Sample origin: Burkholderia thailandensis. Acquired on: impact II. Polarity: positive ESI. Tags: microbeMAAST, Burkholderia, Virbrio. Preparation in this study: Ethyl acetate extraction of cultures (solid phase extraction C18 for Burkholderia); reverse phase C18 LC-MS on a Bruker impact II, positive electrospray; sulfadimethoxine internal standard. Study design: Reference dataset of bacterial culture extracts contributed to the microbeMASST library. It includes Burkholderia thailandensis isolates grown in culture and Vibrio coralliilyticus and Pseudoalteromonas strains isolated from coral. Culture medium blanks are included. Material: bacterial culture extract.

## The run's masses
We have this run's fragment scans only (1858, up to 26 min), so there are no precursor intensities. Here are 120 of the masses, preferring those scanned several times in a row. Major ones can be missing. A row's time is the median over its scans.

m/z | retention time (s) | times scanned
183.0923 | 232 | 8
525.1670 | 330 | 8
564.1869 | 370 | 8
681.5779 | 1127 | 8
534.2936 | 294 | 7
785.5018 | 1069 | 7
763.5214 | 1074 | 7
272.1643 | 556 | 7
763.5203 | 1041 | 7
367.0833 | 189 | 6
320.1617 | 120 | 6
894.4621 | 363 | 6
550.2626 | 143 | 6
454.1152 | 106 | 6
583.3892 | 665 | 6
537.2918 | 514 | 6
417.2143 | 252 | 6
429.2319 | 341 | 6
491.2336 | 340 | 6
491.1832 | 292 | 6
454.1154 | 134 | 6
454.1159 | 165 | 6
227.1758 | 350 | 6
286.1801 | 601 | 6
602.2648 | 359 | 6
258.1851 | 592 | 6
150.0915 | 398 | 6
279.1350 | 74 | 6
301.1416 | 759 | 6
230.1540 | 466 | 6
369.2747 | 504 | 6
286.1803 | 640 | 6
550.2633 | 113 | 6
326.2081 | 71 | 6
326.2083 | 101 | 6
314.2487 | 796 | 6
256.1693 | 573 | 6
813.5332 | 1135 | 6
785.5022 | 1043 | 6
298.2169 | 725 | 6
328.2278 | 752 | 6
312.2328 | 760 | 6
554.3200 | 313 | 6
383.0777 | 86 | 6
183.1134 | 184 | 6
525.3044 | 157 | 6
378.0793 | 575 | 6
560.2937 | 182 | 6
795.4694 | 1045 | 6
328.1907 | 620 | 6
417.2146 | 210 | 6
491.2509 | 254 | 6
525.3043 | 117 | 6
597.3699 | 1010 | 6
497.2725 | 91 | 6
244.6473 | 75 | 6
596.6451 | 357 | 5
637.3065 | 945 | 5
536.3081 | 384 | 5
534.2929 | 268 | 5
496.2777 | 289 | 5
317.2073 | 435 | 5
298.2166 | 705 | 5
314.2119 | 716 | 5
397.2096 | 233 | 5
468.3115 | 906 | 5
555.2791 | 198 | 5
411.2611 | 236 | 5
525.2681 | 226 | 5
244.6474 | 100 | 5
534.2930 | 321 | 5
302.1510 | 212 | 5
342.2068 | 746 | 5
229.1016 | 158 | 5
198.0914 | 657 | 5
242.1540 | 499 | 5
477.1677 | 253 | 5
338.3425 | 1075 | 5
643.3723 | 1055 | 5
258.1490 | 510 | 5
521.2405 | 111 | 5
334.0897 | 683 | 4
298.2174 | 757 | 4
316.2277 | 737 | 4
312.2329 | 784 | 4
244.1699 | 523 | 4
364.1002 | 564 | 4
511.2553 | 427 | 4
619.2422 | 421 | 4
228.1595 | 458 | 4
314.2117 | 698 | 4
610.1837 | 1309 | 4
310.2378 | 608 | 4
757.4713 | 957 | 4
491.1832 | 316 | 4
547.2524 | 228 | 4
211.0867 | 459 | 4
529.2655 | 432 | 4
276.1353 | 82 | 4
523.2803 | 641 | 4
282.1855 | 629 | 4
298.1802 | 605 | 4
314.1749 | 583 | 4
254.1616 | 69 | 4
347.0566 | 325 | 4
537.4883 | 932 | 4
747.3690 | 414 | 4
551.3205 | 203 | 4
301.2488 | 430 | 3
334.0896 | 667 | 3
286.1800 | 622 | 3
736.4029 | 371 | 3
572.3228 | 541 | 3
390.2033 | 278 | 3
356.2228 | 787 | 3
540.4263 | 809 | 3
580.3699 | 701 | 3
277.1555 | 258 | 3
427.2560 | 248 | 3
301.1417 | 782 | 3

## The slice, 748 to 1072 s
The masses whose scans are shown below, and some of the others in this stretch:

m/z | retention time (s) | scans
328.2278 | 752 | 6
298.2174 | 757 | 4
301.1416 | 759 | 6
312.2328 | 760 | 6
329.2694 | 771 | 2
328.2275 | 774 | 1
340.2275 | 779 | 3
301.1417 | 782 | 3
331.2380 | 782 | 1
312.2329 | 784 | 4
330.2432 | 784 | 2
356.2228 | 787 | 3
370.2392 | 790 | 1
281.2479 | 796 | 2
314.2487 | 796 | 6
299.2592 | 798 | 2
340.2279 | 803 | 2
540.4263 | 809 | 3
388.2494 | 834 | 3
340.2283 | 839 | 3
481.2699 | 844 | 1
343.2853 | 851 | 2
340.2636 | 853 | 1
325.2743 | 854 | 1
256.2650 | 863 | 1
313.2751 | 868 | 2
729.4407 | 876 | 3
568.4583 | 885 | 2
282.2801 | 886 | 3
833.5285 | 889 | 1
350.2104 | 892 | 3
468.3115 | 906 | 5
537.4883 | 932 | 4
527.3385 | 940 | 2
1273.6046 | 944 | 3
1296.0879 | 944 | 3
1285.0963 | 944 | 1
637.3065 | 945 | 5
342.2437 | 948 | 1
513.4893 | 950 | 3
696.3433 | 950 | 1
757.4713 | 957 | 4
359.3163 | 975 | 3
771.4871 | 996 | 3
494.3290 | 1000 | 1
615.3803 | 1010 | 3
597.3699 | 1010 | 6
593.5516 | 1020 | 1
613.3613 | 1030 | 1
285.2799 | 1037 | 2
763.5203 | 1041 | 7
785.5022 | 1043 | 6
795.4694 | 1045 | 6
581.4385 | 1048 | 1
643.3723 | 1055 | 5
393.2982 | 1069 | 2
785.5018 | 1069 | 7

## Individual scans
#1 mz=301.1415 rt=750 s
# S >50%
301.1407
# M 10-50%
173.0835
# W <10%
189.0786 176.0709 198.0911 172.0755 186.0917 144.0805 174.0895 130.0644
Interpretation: Reads as calcium adduct ion (CaC10H26N2O4Na+). Estimated probability 0.57.

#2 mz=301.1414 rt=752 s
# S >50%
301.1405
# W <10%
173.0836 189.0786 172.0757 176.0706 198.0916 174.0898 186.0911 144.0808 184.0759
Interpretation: Reads as calcium adduct ion (CaC10H26N2O4Na+). Estimated probability 0.57.

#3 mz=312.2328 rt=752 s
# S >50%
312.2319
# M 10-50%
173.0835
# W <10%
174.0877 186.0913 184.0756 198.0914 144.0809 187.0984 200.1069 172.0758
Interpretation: Tentatively CCCCCCCCC=CCc1[nH]c2ccccc2c(=O)c1C or a related isomer (C21H29NO, [M+H]+). Estimated probability 0.56. Class: Quinolines and derivatives.
Fragment ions:
312.2319: C21H30NO+ precursor
200.1069: C13H14NO+
198.0914: C13H12NO+
186.0913: C12H12NO+
184.0756: C12H10NO+
173.0835: C11H11NO+•
172.0758: C11H10NO+
144.0809: C10H10N+

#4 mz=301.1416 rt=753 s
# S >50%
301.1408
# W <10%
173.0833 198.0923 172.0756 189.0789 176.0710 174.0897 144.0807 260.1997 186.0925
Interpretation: Reads as calcium adduct ion (CaC10H26N2O4Na+). Estimated probability 0.57.

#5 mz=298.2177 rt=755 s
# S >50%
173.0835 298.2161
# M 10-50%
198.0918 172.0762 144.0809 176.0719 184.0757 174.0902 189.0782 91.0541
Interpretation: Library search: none. Candidate ion formulas, none certain: C20H28NO+, score 0.89. Top candidate: [M+H]+ of C20H27NO. If C20H28NO+: fragments: 198.0918 C13H12NO+, 184.0757 C12H10NO+, 174.0902 C11H12NO+, 172.0762 C11H10NO+, 144.0809 C10H10N+, 91.0541 C7H7+.

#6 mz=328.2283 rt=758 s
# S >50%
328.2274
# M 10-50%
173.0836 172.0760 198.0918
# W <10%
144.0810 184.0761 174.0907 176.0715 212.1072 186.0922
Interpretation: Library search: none. Candidate ion formulas, none certain: C21H30NO2+, score 0.83. Top candidate: [M+H]+ of C21H29NO2. If C21H30NO2+: fragments: 212.1072 C14H14NO+, 198.0918 C13H12NO+, 186.0922 C12H12NO+, 184.0761 C12H10NO+, 176.0715 C10H10NO2+, 174.0907 C11H12NO+, 172.0760 C11H10NO+, 144.0810 C10H10N+.

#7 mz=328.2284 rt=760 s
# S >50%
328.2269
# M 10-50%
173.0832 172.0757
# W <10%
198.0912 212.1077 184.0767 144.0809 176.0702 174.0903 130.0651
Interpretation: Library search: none. Candidate ion formulas, none certain: C21H30NO2+, score 0.83. Top candidate: [M+H]+ of C21H29NO2. If C21H30NO2+: fragments: 212.1077 C14H14NO+, 198.0912 C13H12NO+, 184.0767 C12H10NO+, 176.0702 C10H10NO2+, 174.0903 C11H12NO+, 172.0757 C11H10NO+, 144.0809 C10H10N+, 130.0651 C9H8N+.

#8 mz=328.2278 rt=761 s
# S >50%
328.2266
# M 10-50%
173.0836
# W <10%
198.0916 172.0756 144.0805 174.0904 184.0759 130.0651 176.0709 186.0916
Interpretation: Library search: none. Candidate ion formulas, none certain: C21H30NO2+, score 0.85. Top candidate: [M+H]+ of C21H29NO2. If C21H30NO2+: peaks explained: 198.0916 C13H12NO+, 186.0916 C12H12NO+, 184.0759 C12H10NO+, 176.0709 C10H10NO2+, 174.0904 C11H12NO+, 172.0756 C11H10NO+, 144.0805 C10H10N+, 130.0651 C9H8N+.

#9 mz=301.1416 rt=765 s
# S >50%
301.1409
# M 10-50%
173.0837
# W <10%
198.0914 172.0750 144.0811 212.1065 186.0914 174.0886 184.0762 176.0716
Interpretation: Reads as calcium adduct ion (CaC10H26N2O4Na+). Estimated probability 0.57.

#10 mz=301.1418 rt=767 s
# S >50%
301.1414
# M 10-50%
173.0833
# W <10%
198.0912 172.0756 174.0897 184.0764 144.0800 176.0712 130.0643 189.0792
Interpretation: Reads as calcium adduct ion (CaC10H26N2O4Na+). Estimated probability 0.57.

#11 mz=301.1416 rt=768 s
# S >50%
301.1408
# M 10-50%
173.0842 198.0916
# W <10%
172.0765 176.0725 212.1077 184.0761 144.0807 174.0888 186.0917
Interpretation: Reads as calcium adduct ion (CaC10H26N2O4Na+). Estimated probability 0.57.

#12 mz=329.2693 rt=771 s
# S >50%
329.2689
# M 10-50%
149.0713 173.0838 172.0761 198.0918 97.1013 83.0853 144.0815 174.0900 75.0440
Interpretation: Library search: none. No formula scored well. Small ions: 144.0815 C10H10N+, 97.1013 C7H13+, 83.0853 C6H11+, 75.0440 C3H7O2+.

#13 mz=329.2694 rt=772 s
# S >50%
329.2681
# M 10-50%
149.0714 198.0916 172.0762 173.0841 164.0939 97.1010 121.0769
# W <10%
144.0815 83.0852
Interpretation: Tentative composition C19H37O4+. A better scan would help confirm this.

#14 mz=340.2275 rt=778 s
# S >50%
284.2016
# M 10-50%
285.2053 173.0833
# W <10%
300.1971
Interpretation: C22H30NO2+; most likely C22H29NO2 as [M+H]+. No structure assigned. Estimated probability 0.70.
Chance of each structure for C22H29NO2 [M+H]+:
[3-methyl-2-[(E)-non-2-enyl]quinolin-4-yl] propanoate, CCCCCCC=CCc1nc2ccccc2c(OC(=O)CC)c1C 12%
C#CCOCCCCCCCCCc1cc(=O)c2ccccc2n1C (in silico) 4%
other 84%
Fragment ions:
300.1971: C19H26NO2+ loss of C3H4
284.2016: C19H26NO+ loss of C3H4O
173.0833: C11H11NO+•

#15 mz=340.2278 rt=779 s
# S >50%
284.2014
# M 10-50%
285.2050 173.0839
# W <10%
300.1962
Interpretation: C22H30NO2+; most likely C22H29NO2 as [M+H]+. No structure assigned. Estimated probability 0.70. Class: Quinolines and derivatives.
Chance of each structure for C22H29NO2 [M+H]+:
[3-methyl-2-[(E)-non-2-enyl]quinolin-4-yl] propanoate, CCCCCCC=CCc1nc2ccccc2c(OC(=O)CC)c1C 12%
C#CCOCCCCCCCCCc1cc(=O)c2ccccc2n1C (in silico) 4%
other 84%
Fragment ions:
300.1962: C19H26NO2+ loss of C3H4
284.2014: C19H26NO+ loss of C3H4O
173.0839: C11H11NO+•

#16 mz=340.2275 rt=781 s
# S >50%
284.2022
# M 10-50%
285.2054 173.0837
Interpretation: C22H30NO2+; most likely C22H29NO2 as [M+H]+. No structure assigned. Estimated probability 0.70. Class: Quinolines and derivatives.
Chance of each structure for C22H29NO2 [M+H]+:
[3-methyl-2-[(E)-non-2-enyl]quinolin-4-yl] propanoate, CCCCCCC=CCc1nc2ccccc2c(OC(=O)CC)c1C 12%
C#CCOCCCCCCCCCc1cc(=O)c2ccccc2n1C (in silico) 4%
other 84%
Fragment ions:
284.2022: C19H26NO+ loss of C3H4O
173.0837: C11H11NO+•

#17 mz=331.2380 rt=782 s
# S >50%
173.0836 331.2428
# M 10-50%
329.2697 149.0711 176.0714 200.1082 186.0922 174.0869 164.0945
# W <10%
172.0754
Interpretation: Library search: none. Candidate ion formulas, none certain: C20H31N2O2+, score 0.62. Top candidate: [M+H]+ of C20H30N2O2. If C20H31N2O2+: fragment formulas: 200.1082 C13H14NO+, 186.0922 C12H12NO+, 176.0714 C10H10NO2+, 172.0754 C11H10NO+, 149.0711 C8H9N2O+.

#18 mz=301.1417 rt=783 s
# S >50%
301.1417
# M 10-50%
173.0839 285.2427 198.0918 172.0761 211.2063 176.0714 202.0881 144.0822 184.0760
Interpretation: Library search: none. No formula scored well.

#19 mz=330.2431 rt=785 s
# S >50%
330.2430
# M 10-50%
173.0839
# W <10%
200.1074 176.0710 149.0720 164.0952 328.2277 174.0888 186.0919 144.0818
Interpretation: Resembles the [M+H]+ spectrum of a known compound (CCCCCCCCCc1c(C)c(O)c2ccccc2[n+]1[O-], m/z 302.2115); the precursor differs by +C2H4. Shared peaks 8, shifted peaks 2. Likely C21H31NO2, observed as [M+H]+. Treat the relationship as a lead only.
Fragment ions:
330.2430: C21H32NO2+ precursor
200.1074: C13H14NO+
186.0919: C12H12NO+
176.0710: C10H10NO2+
173.0839: C11H11NO+•
144.0818: C10H10N+

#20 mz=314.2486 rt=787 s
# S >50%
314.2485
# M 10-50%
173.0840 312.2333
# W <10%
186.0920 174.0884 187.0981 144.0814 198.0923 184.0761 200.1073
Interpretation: [M+H]+ of C21H31NO; probably 3-methyl-2-undecyl-1H-quinolin-4-one, CCCCCCCCCCCc1[nH]c2ccccc2c(=O)c1C or a near isomer. Estimated probability 0.70. Class: Quinolines and derivatives.
Fragment ions:
314.2485: C21H32NO+ precursor
200.1073: C13H14NO+
186.0920: C12H12NO+
173.0840: C11H11NO+•
144.0814: C10H10N+

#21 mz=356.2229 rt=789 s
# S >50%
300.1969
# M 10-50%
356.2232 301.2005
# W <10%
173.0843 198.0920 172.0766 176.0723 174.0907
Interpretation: Tentative composition C22H30NO3+. Estimated probability 0.81.
Fragment ions:
356.2232: C22H30NO3+ precursor
300.1969: C19H26NO2+ loss of C3H4O
198.0920: C13H12NO+
174.0907: C11H12NO+
172.0766: C11H10NO+

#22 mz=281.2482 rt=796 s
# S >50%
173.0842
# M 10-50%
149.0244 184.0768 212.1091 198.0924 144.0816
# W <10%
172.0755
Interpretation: The ion is C18H33O2+. A better scan would help confirm this. Much of the strong signal is not assigned to this ion.

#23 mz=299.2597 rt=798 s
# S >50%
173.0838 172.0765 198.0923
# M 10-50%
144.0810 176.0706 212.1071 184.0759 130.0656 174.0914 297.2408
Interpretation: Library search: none. No formula scored well.

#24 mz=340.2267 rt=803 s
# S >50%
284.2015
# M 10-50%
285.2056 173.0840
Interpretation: C22H30NO2+; most likely C22H29NO2 as [M+H]+. No structure assigned. Estimated probability 0.70. Class: Quinolines and derivatives.
Chance of each structure for C22H29NO2 [M+H]+:
[3-methyl-2-[(E)-non-2-enyl]quinolin-4-yl] propanoate, CCCCCCC=CCc1nc2ccccc2c(OC(=O)CC)c1C 12%
C#CCOCCCCCCCCCc1cc(=O)c2ccccc2n1C (in silico) 4%
other 84%
Fragment ions:
284.2015: C19H26NO+ loss of C3H4O
173.0840: C11H11NO+•

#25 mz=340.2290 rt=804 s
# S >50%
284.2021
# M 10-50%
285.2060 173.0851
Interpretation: C22H30NO2+; most likely C22H29NO2 as [M+H]+. No structure assigned. Estimated probability 0.70. Class: Quinolines and derivatives.
Chance of each structure for C22H29NO2 [M+H]+:
[3-methyl-2-[(E)-non-2-enyl]quinolin-4-yl] propanoate, CCCCCCC=CCc1nc2ccccc2c(OC(=O)CC)c1C 12%
C#CCOCCCCCCCCCc1cc(=O)c2ccccc2n1C (in silico) 4%
other 84%
Fragment ions:
284.2021: C19H26NO+ loss of C3H4O

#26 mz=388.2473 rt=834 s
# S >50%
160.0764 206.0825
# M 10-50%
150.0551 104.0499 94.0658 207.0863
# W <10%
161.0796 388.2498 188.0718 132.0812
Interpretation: C21H35NNaO4+; most likely C21H35NO4 as [M+Na]+. No structure assigned. This ion alone may not settle the call. Estimated probability 0.75.
Fragment ions:
388.2498: C21H35NNaO4+ precursor
206.0825: C11H12NO3+
188.0718: C11H10NO2+
160.0764: C10H10NO+
150.0551: C8H8NO2+
132.0812: C9H10N+
104.0499: C7H6N+
94.0658: C6H8N+

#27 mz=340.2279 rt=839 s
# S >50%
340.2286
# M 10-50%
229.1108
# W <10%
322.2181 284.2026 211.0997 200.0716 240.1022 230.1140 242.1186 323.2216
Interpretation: C22H30NO2+; most likely C22H29NO2 as [M+H]+. No structure assigned. Estimated probability 0.72.
Fragment ions:
340.2286: C22H30NO2+ precursor
322.2181: C22H28NO+ loss of H2O
284.2026: C19H26NO+ loss of C3H4O
242.1186: C15H16NO2+ loss of C7H14
240.1022: C15H14NO2+
229.1108: C14H15NO2+•
211.0997: C14H13NO+•
200.0716: C12H10NO2+

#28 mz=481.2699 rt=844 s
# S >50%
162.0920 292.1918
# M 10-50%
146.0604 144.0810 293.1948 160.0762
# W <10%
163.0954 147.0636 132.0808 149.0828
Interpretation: Tentative composition C28H37N2O5+. Estimated probability 0.71.
Fragment ions:
292.1918: C17H26NO3+
162.0920: C10H12NO+
160.0762: C10H10NO+
146.0604: C9H8NO+
144.0810: C10H10N+
132.0808: C9H10N+

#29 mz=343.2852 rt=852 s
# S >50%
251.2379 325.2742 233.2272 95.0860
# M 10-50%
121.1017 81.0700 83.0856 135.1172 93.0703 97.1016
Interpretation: [M+H]+ of MG 17:1, C20H38O4. Estimated probability 0.98.
Fragment ions:
325.2742: C20H37O3+ loss of H2O
251.2379: C17H31O+ loss of C3H8O3
233.2272: C17H29+
135.1172: C10H15+
121.1017: C9H13+
97.1016: C7H13+
95.0860: C7H11+
93.0703: C7H9+
83.0856: C6H11+
81.0700: C6H9+

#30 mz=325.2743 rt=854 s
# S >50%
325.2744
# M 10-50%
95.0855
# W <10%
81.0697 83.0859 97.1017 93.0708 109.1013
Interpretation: Appears at about the same time as scan 29, and together they fit one molecule, C20H38O4, as [M+H]+ there and [M+H-H2O]+ here. So this ion is probably C20H37O3+.
Fragment ions:
325.2744: C20H37O3+ precursor
109.1013: C8H13+
97.1017: C7H13+
95.0855: C7H11+
93.0708: C7H9+
83.0859: C6H11+
81.0697: C6H9+

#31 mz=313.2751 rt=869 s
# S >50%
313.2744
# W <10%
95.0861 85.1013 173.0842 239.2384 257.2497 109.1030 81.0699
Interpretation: The ion is C19H37O3+. Estimated probability 0.98.
Fragment ions:
313.2744: C19H37O3+ precursor
239.2384: C16H31O+ loss of C3H6O2
95.0861: C7H11+
85.1013: C6H13+
81.0699: C6H9+

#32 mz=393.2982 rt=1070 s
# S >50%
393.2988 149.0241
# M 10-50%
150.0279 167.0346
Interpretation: The ion is C24H41O4+. May be an in-source fragment. Estimated probability 0.95.
Fragment ions:
393.2988: C24H41O4+ precursor
167.0346: C8H7O4+
149.0241: C8H5O3+

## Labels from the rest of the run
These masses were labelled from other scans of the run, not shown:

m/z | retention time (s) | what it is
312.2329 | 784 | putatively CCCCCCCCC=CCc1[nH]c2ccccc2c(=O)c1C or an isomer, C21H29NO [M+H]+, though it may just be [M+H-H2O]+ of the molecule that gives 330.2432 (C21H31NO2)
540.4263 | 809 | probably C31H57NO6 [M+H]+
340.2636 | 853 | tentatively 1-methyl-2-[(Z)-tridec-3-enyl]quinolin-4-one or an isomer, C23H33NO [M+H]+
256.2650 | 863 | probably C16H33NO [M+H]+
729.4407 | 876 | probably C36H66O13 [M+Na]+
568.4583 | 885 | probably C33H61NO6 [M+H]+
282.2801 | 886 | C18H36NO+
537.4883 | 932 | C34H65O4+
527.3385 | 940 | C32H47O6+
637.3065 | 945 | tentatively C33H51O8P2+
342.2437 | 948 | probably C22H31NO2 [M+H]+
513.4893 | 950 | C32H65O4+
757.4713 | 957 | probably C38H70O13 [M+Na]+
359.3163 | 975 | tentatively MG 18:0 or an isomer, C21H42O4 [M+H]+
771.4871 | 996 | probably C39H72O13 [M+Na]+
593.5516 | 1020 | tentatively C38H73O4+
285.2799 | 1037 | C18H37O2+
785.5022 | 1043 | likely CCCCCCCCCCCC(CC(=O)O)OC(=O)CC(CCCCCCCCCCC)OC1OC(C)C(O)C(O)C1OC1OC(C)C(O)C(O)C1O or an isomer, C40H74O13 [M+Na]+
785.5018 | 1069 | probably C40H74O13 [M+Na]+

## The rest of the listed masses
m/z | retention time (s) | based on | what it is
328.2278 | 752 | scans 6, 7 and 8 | unassigned
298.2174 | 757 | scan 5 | unassigned
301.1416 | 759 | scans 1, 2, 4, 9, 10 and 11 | probably a calcium adduct ion
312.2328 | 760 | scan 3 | tentatively CCCCCCCCC=CCc1[nH]c2ccccc2c(=O)c1C or an isomer, C21H29NO [M+H]+
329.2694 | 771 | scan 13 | tentatively C19H37O4+
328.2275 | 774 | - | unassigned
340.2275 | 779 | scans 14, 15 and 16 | probably C22H29NO2 [M+H]+
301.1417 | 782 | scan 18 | unassigned
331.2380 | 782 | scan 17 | unassigned
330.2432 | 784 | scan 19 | probably C21H31NO2 [M+H]+
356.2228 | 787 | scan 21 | tentatively C22H30NO3+
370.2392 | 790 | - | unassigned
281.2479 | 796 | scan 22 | probably C18H33O2+ (the spectrum may be mixed)
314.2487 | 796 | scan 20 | likely 3-methyl-2-undecyl-1H-quinolin-4-one or an isomer, C21H31NO [M+H]+
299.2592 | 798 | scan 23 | unassigned
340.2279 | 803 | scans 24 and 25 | probably C22H29NO2 [M+H]+
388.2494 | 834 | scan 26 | probably C21H35NO4 [M+Na]+
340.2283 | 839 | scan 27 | probably C22H29NO2 [M+H]+
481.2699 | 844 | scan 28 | tentatively C28H37N2O5+
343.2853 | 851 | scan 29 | MG 17:1, C20H38O4 [M+H]+
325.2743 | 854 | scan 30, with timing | probably [M+H-H2O]+ of the molecule that gives 343.2853 (MG 17:1)
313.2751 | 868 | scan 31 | C19H37O3+
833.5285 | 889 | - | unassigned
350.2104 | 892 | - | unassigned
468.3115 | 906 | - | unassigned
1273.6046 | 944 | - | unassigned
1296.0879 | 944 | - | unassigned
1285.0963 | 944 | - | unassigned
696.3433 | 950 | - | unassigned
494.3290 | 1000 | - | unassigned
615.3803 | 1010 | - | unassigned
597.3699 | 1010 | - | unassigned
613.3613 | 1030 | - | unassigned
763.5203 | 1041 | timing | probably [M+H]+ of the molecule that gives 785.5022 (C40H74O13)
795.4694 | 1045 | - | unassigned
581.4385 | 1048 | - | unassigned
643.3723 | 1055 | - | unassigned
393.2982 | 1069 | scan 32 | probably C24H41O4+

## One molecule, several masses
- At 851 s, 2 masses probably come from one molecule, MG 17:1 (C20H38O4): 343.2853 [M+H]+ and 325.2743 [M+H-H2O]+.
- At 1043 s, 2 masses probably come from one molecule, likely CCCCCCCCCCCC(CC(=O)O)OC(=O)CC(CCCCCCCCCCC)OC1OC(C)C(O)C(O)C1OC1OC(C)C(O)C(O)C1O or an isomer (C40H74O13): 785.5022 [M+Na]+ and 763.5203 [M+H]+.